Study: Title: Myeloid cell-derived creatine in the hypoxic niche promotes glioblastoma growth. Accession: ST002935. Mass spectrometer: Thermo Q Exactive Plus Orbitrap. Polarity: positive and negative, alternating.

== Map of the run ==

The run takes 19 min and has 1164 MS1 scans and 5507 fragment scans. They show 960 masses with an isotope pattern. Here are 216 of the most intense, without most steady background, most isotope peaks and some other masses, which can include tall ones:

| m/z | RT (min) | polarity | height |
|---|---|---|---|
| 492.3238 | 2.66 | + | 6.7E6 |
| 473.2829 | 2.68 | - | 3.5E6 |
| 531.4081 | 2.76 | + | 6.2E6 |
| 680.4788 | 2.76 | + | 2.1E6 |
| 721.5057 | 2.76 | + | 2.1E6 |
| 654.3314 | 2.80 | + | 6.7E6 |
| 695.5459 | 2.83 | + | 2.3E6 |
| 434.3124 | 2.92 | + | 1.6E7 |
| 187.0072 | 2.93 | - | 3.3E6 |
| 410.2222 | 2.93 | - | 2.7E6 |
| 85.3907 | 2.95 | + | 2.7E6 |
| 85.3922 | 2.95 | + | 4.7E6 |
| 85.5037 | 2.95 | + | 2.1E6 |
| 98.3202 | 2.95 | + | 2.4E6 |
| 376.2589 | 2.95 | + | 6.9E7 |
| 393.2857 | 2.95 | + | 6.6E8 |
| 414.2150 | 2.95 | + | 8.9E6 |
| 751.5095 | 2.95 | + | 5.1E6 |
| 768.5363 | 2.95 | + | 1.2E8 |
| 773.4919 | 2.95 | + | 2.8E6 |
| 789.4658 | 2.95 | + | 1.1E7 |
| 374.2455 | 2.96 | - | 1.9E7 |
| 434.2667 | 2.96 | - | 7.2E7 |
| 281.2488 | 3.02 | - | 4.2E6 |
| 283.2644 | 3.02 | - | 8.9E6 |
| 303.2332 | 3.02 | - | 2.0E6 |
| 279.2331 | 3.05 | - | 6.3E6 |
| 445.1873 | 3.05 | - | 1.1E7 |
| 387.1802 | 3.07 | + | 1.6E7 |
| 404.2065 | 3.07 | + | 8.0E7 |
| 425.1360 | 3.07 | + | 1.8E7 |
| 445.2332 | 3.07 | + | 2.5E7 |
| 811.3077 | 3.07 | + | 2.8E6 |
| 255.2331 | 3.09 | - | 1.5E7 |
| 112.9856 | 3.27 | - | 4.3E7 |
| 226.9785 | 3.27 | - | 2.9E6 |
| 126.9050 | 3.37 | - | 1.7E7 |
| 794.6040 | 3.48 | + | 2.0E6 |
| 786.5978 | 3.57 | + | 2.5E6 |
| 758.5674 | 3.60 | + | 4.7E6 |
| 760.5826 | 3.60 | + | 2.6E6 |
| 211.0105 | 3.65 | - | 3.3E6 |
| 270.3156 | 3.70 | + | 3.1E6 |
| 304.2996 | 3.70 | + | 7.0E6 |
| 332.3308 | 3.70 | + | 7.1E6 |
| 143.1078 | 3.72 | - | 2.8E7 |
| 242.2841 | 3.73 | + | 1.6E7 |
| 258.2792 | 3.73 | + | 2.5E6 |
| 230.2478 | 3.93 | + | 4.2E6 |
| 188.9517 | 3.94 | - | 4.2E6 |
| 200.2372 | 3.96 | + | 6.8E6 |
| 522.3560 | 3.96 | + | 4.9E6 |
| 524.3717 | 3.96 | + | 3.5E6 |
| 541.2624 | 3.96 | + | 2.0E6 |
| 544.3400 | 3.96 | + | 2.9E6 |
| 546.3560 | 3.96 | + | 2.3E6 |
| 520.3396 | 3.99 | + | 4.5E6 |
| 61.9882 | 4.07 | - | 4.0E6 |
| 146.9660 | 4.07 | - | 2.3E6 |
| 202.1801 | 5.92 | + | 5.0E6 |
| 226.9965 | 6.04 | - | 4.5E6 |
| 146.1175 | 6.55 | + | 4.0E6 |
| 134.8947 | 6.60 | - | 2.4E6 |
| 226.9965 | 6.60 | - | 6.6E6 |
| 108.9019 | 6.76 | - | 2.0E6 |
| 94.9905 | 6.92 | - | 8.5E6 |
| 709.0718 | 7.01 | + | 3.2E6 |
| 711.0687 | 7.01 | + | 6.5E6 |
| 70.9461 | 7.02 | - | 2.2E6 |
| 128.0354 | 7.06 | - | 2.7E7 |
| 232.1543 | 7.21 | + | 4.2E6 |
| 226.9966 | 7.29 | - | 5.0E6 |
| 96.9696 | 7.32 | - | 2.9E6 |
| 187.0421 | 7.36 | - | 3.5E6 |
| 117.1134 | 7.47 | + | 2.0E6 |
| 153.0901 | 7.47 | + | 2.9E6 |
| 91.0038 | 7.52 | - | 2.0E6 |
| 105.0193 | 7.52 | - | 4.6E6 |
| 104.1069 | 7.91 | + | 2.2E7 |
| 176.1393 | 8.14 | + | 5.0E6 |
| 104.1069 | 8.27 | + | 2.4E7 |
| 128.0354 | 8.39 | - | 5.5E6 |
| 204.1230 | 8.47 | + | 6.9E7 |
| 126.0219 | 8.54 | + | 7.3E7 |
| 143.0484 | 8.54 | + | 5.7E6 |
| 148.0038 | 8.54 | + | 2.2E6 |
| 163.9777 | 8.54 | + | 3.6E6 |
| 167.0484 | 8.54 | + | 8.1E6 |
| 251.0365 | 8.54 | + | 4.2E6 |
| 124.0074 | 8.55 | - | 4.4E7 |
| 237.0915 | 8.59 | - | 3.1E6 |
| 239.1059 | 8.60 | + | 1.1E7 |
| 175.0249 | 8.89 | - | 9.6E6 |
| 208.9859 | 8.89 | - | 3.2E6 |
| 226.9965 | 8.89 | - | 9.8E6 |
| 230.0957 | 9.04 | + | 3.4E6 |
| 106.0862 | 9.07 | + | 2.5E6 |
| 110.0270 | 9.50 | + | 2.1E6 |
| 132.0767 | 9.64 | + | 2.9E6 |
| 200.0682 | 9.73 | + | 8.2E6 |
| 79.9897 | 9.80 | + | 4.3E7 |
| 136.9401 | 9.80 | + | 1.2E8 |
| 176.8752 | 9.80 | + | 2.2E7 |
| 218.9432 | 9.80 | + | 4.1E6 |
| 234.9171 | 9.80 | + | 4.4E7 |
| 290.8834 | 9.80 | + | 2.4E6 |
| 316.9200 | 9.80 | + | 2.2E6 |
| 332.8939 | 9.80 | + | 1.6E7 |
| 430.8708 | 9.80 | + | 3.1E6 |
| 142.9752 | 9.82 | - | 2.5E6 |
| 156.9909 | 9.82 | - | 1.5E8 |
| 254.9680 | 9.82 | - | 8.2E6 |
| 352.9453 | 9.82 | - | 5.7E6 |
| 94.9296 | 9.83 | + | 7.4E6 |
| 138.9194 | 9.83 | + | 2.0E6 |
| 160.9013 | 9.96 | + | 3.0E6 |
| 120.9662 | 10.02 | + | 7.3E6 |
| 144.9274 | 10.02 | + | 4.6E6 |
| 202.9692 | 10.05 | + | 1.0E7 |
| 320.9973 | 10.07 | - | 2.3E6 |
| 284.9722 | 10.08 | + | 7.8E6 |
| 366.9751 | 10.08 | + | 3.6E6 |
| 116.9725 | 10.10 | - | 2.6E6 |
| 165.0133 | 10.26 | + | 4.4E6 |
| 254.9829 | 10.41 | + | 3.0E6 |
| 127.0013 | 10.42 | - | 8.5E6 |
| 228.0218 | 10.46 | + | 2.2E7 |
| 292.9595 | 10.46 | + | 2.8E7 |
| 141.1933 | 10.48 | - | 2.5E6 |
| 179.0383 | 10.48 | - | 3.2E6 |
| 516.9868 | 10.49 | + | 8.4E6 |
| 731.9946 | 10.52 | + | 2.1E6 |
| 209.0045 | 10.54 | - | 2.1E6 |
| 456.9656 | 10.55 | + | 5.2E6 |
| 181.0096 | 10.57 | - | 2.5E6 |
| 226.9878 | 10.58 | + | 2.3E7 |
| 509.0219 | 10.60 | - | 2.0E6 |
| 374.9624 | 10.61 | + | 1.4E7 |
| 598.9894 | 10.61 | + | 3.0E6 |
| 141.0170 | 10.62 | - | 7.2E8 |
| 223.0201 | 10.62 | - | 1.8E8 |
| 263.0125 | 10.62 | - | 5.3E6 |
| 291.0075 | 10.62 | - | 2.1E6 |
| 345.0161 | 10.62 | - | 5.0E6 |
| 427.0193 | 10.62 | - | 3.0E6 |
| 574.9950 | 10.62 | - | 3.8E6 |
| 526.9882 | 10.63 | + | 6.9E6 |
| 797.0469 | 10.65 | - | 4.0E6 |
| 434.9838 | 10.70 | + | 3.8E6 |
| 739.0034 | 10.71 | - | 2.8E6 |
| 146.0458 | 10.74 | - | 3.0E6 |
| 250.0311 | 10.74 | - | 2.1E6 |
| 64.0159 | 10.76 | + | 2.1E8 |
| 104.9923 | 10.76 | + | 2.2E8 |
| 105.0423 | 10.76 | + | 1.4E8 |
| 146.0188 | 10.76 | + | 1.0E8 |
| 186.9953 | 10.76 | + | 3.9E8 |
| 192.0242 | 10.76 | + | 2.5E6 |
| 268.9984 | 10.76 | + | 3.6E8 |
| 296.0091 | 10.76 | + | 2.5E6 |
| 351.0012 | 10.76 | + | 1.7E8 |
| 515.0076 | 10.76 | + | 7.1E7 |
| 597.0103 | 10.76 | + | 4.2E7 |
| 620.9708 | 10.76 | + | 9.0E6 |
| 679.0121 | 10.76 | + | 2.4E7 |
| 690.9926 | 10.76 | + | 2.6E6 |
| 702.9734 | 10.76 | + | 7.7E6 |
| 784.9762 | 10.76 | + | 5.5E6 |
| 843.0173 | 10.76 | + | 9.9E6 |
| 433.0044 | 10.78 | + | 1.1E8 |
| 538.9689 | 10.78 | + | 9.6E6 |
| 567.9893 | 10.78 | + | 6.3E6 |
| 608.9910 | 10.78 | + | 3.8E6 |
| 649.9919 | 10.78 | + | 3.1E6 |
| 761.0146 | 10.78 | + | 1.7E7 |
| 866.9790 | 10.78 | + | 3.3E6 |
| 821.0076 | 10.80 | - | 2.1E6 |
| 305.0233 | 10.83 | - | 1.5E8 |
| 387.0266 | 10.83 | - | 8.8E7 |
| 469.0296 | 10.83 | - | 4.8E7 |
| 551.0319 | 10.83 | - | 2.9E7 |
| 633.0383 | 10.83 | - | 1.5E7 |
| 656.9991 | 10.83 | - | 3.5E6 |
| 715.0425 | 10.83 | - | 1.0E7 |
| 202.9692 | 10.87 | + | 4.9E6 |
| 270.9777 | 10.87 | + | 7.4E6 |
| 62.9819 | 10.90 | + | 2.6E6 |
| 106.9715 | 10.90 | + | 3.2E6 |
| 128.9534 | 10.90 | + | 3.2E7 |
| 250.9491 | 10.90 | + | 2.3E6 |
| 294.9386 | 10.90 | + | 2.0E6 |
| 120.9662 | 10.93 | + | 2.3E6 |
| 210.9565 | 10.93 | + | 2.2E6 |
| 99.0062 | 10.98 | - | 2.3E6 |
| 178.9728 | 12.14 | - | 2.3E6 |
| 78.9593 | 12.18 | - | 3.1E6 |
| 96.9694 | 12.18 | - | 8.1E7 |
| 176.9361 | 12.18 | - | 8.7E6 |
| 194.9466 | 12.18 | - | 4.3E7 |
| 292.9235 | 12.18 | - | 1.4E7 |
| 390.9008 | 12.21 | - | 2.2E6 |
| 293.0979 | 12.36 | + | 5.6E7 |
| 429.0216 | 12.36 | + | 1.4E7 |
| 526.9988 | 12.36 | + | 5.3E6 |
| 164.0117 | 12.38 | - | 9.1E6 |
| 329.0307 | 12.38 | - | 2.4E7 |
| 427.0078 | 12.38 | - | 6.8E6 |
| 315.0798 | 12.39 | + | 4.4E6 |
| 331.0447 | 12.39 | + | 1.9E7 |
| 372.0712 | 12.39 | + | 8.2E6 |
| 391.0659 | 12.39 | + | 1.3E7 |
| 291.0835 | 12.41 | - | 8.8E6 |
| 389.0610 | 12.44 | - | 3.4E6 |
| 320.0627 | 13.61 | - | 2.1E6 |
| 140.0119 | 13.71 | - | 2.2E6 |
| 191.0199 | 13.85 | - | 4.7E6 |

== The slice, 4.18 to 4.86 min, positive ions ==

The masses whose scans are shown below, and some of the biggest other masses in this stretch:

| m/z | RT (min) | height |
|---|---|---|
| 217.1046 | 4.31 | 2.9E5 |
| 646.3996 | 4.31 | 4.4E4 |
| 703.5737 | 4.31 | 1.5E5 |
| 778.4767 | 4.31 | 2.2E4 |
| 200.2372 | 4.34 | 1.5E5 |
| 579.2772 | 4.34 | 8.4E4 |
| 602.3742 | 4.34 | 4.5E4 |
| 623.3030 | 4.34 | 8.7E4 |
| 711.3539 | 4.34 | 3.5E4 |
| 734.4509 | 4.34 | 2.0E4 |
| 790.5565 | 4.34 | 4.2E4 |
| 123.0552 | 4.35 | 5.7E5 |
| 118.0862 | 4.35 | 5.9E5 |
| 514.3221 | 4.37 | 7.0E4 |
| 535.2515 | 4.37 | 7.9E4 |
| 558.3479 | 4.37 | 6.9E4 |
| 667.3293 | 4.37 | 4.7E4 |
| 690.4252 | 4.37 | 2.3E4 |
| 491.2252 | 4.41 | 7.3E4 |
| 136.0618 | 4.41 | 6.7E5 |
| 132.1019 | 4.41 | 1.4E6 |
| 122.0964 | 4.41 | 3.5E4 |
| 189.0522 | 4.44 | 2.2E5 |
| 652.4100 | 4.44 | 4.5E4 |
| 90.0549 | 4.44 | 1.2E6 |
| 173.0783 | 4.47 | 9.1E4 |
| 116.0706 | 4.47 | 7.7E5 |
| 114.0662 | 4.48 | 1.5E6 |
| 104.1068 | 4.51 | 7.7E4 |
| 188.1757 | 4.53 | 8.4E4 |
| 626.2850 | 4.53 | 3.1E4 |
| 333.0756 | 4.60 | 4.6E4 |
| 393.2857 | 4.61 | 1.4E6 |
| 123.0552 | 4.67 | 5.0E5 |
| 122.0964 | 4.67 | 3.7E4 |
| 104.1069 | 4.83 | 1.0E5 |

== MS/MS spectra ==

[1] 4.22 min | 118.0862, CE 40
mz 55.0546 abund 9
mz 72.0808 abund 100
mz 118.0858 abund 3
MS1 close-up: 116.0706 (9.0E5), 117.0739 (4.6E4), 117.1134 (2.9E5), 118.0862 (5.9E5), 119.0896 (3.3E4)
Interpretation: Ion formula C5H12NO2+; adduct and structure open.
Annotated peaks: 118.0858 C5H12NO2+ precursor | 72.0808 C4H10N+ (loss of CH2O2) | 55.0546 C4H7+ (loss of CH5NO2)

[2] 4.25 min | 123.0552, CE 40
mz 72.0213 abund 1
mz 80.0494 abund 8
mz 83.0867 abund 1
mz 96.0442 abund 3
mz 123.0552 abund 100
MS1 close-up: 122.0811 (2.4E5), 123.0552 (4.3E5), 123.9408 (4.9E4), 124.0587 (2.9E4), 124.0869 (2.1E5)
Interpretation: Likely formula C6H6N2O ([M+H]+, ion C6H7N2O+).
Structure candidates for C6H6N2O [M+H]+, most likely first: Nicotinamide, NC(=O)c1cccnc1: 0.48 | Isonicotinamide, NC(=O)c1ccncc1: 0.34 | none of these: 0.18
Annotated peaks: 123.0552 C6H7N2O+ precursor | 96.0442 C5H6NO+ (loss of HCN) | 80.0494 C5H6N+ (loss of HNCO)

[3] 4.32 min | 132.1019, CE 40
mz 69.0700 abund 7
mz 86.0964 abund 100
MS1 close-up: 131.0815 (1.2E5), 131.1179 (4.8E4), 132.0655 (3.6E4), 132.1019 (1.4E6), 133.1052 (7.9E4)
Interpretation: Likely formula C6H13NO2 ([M+H]+, ion C6H14NO2+).
Structure candidates for C6H13NO2 [M+H]+, most likely first: Leucine, CC(C)CC(N)C(=O)O: 0.36 | Isoleucine, CCC(C)C(N)C(=O)O: 0.08 | none of these: 0.56
Annotated peaks: 86.0964 C5H12N+ (loss of CH2O2) | 69.0700 C5H9+ (loss of CH5NO2)

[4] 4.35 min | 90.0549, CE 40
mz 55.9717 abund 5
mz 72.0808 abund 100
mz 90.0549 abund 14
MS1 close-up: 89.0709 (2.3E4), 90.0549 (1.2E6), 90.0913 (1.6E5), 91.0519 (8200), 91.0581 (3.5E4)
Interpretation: Ion formula C3H8NO2+; adduct and structure open. This scan alone may not settle the call. Much of the strong signal is not assigned to this ion.

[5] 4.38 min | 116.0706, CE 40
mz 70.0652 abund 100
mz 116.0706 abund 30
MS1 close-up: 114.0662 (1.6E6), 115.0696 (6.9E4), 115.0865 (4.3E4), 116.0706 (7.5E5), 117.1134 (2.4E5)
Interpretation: [M+H]+ of C5H9NO2; best candidate, uncertain: Proline, O=C(O)C1CCCN1.
Structure candidates for C5H9NO2 [M+H]+, most likely first: Proline, O=C(O)C1CCCN1: 0.61 | none of these: 0.39
Annotated peaks: 116.0706 C5H10NO2+ precursor | 70.0652 C4H8N+ (loss of CH2O2)

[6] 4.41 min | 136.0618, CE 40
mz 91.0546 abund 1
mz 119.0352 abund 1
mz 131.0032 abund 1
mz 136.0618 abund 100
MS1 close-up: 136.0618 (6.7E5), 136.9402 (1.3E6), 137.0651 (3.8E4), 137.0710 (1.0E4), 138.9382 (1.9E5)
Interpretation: Ion formula C5H6N5+; adduct and structure open.

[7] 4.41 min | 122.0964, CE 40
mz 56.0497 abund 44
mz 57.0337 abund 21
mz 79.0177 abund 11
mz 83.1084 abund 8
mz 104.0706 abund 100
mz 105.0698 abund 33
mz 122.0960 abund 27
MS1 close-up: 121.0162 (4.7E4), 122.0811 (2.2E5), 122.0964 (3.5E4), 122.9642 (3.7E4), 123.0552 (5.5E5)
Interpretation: Ion formula C8H12N+; adduct and structure open. The spectrum may be mixed.

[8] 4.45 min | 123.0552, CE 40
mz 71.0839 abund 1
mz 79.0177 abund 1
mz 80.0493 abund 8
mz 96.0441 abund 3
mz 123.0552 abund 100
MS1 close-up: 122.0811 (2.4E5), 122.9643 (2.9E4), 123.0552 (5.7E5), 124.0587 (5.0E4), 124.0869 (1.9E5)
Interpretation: Likely formula C6H6N2O ([M+H]+, ion C6H7N2O+).
Structure candidates for C6H6N2O [M+H]+, most likely first: Nicotinamide, NC(=O)c1cccnc1: 0.48 | Isonicotinamide, NC(=O)c1ccncc1: 0.36 | none of these: 0.16
Annotated peaks: 123.0552 C6H7N2O+ precursor | 96.0441 C5H6NO+ (loss of HCN) | 80.0493 C5H6N+ (loss of HNCO) | 79.0177 C5H3O+ (loss of CH4N2)

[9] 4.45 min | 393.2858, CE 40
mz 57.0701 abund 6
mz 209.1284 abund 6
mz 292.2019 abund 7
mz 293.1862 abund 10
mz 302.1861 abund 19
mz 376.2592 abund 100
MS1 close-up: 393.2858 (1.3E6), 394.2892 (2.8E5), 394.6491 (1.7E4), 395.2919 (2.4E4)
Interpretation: [M+NH4]+ of C21H33N3O3; best candidate, uncertain: CC(C)(C)C(=O)Nc1cc(NC(=O)C(C)(C)C)cc(NC(=O)C(C)(C)C)c1.
Structure candidates for C21H33N3O3 [M+NH4]+, most likely first: CC(C)(C)C(=O)Nc1cc(NC(=O)C(C)(C)C)cc(NC(=O)C(C)(C)C)c1: 0.65 | N-[3,5-bis(2-methylbutanoylamino)phenyl]-2-methylbutanamide, CCC(C)C(=O)Nc1cc(NC(=O)C(C)CC)cc(NC(=O)C(C)CC)c1: 0.05 | none of these: 0.30
Annotated peaks: 376.2592 C21H34N3O3+ (loss of NH3) | 293.1862 C16H25N2O3+ | 292.2019 C16H26N3O2+ | 209.1284 C11H17N2O2+ | 57.0701 C4H9+

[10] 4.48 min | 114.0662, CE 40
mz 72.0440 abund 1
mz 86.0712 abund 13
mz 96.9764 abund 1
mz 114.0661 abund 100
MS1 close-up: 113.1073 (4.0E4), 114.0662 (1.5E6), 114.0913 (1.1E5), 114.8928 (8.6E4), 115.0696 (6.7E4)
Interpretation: Likely formula C4H7N3O ([M+H]+, ion C4H8N3O+).
Structure candidates for C4H7N3O [M+H]+, most likely first: Creatinine, CN1CC(=O)NC1=N: 0.30 | none of these: 0.70
Annotated peaks: 114.0661 C4H8N3O+ precursor | 86.0712 C3H8N3+ (loss of CO) | 72.0440 C3H6NO+ (loss of CH2N2)

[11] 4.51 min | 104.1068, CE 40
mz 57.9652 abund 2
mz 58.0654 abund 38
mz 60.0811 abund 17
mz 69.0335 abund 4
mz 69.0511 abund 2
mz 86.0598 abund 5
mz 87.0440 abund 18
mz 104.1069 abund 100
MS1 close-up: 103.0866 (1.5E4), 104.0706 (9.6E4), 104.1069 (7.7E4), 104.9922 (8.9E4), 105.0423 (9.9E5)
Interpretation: [M]+ of C5H14NO; best candidate, uncertain: Choline, C[N+](C)(C)CCO. The spectrum may be mixed.
Structure candidates for C5H14NO [M]+, most likely first: Choline, C[N+](C)(C)CCO: 0.59 | none of these: 0.41
Annotated peaks: 104.1069 C5H14NO+ precursor | 60.0811 C3H10N+ (loss of C2H4O) | 58.0654 C3H8N+ (loss of C2H6O)

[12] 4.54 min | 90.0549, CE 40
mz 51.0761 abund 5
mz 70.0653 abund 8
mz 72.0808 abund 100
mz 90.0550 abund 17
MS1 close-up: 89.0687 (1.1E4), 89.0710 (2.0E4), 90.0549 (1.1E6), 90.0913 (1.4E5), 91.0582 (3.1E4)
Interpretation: Ion formula C3H8NO2+; adduct and structure open. Much of the strong signal is not assigned to this ion.

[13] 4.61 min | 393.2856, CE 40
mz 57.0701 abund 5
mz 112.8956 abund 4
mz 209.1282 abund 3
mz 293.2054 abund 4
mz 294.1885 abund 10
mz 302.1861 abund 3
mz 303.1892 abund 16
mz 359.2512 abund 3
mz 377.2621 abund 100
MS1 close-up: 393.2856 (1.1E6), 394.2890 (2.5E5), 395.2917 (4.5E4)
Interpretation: Likely formula C21H33N3O3 ([M+NH4]+, ion C21H37N4O3+). Much of the strong signal is not assigned to this ion.

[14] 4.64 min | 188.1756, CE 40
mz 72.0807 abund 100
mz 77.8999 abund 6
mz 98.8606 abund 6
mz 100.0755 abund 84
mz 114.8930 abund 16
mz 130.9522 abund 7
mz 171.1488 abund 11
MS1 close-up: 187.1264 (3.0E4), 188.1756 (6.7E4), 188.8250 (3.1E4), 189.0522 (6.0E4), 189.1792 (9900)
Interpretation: Tentatively N8-Acetylspermidine, CC(=O)NCCCCNCCCN or a related isomer (C9H21N3O, [M+H]+). Class: Carboximidic acids and derivatives.
Annotated peaks: 171.1488 C9H19N2O+ (loss of NH3) | 100.0755 C5H10NO+ (loss of C4H12N2) | 72.0807 C4H10N+

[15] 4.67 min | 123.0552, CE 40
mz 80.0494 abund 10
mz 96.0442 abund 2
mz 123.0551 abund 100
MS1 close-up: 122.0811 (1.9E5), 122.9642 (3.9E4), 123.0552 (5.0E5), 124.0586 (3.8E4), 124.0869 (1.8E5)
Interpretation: Tentatively Nicotinamide, NC(=O)c1cccnc1 or a related isomer (C6H6N2O, [M+H]+). Class: Pyridines and derivatives.
Structure candidates for C6H6N2O [M+H]+, most likely first: Nicotinamide, NC(=O)c1cccnc1: 0.44 | Isonicotinamide, NC(=O)c1ccncc1: 0.08 | none of these: 0.48
Annotated peaks: 123.0551 C6H7N2O+ precursor | 96.0442 C5H6NO+ (loss of HCN) | 80.0494 C5H6N+ (loss of HNCO)

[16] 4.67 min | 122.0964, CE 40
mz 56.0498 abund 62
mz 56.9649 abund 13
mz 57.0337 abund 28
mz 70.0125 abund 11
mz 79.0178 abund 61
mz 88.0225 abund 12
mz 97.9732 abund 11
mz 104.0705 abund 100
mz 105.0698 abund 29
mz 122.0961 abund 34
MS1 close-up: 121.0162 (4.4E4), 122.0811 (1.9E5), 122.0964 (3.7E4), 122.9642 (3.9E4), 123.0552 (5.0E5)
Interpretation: Ion formula C8H12N+; adduct and structure open. Much of the strong signal is not assigned to this ion. The spectrum may be mixed.

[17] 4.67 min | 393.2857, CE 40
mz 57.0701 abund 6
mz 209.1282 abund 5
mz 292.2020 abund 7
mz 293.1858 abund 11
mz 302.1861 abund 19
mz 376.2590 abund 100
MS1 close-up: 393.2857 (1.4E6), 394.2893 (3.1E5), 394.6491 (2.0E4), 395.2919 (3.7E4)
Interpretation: [M+NH4]+ of C21H33N3O3; best candidate, uncertain: CC(C)(C)C(=O)Nc1cc(NC(=O)C(C)(C)C)cc(NC(=O)C(C)(C)C)c1. Class: Benzene and substituted derivatives.
Structure candidates for C21H33N3O3 [M+NH4]+, most likely first: CC(C)(C)C(=O)Nc1cc(NC(=O)C(C)(C)C)cc(NC(=O)C(C)(C)C)c1: 0.65 | N-[3,5-bis(2-methylbutanoylamino)phenyl]-2-methylbutanamide, CCC(C)C(=O)Nc1cc(NC(=O)C(C)CC)cc(NC(=O)C(C)CC)c1: 0.05 | none of these: 0.30
Annotated peaks: 376.2590 C21H34N3O3+ (loss of NH3) | 293.1858 C16H25N2O3+ | 292.2020 C16H26N3O2+ | 209.1282 C11H17N2O2+ | 57.0701 C4H9+

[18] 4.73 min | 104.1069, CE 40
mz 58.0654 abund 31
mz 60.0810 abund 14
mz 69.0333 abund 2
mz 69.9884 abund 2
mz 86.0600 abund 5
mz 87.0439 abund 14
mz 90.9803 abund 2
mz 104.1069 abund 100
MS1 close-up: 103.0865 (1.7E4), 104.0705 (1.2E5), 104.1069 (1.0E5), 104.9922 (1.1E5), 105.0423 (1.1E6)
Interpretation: [M]+ of C5H14NO; best candidate, uncertain: Choline, C[N+](C)(C)CCO. The spectrum may be mixed.
Structure candidates for C5H14NO [M]+, most likely first: Choline, C[N+](C)(C)CCO: 0.59 | none of these: 0.41
Annotated peaks: 104.1069 C5H14NO+ precursor | 60.0810 C3H10N+ (loss of C2H4O) | 58.0654 C3H8N+ (loss of C2H6O)

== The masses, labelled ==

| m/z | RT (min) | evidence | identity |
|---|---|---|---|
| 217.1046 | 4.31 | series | probably an ethoxylated polymer, one of a series 44.026 Da apart in neutral mass |
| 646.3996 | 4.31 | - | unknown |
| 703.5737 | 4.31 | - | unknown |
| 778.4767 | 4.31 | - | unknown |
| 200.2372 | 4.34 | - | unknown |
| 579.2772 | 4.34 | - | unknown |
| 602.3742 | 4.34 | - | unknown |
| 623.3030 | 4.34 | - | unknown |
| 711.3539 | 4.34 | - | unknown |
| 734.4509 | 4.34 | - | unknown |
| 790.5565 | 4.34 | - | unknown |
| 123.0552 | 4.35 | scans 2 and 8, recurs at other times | probably C6H6N2O [M+H]+ (perhaps background, or a peak's tail) |
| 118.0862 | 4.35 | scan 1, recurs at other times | C5H12NO2+ (perhaps background, or a peak's tail) |
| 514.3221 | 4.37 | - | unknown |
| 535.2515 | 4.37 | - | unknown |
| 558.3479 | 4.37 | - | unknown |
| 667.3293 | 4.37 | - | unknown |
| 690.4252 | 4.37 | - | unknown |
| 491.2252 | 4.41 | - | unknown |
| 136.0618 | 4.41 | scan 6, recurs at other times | probably C5H6N5+ (perhaps background, or a peak's tail) |
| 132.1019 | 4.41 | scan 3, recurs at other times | probably C6H13NO2 [M+H]+ (perhaps background, or a peak's tail) |
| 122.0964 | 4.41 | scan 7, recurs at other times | probably C8H12N+ (the spectrum may be mixed) (perhaps background, or a peak's tail) |
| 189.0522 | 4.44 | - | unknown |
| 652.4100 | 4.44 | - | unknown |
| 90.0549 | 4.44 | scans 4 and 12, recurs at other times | probably C3H8NO2+ (the spectrum may be mixed) (perhaps background, or a peak's tail) |
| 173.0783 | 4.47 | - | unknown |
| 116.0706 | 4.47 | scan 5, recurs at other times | tentatively Proline, C5H9NO2 [M+H]+ (perhaps background, or a peak's tail) |
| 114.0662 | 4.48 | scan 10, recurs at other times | probably C4H7N3O [M+H]+ (perhaps background, or a peak's tail) |
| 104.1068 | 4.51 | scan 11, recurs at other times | tentatively Choline, C5H14NO [M]+ (the spectrum may be mixed) (perhaps background, or a peak's tail) |
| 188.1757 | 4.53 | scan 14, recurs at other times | tentatively N8-Acetylspermidine or an isomer, C9H21N3O [M+H]+ (perhaps background, or a peak's tail) |
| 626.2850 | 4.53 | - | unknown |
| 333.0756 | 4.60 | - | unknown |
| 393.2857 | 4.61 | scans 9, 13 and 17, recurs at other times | tentatively CC(C)(C)C(=O)Nc1cc(NC(=O)C(C)(C)C)cc(NC(=O)C(C)(C)C)c1, C21H33N3O3 [M+NH4]+, usually a lab contaminant (perhaps background, or a peak's tail) |
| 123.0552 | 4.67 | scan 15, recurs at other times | tentatively Nicotinamide or an isomer, C6H6N2O [M+H]+ (perhaps background, or a peak's tail) |
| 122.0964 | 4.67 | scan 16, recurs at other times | probably C8H12N+ (the spectrum may be mixed) (perhaps background, or a peak's tail) |
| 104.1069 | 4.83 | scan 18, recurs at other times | tentatively Choline, C5H14NO [M]+ (the spectrum may be mixed) (perhaps background, or a peak's tail) |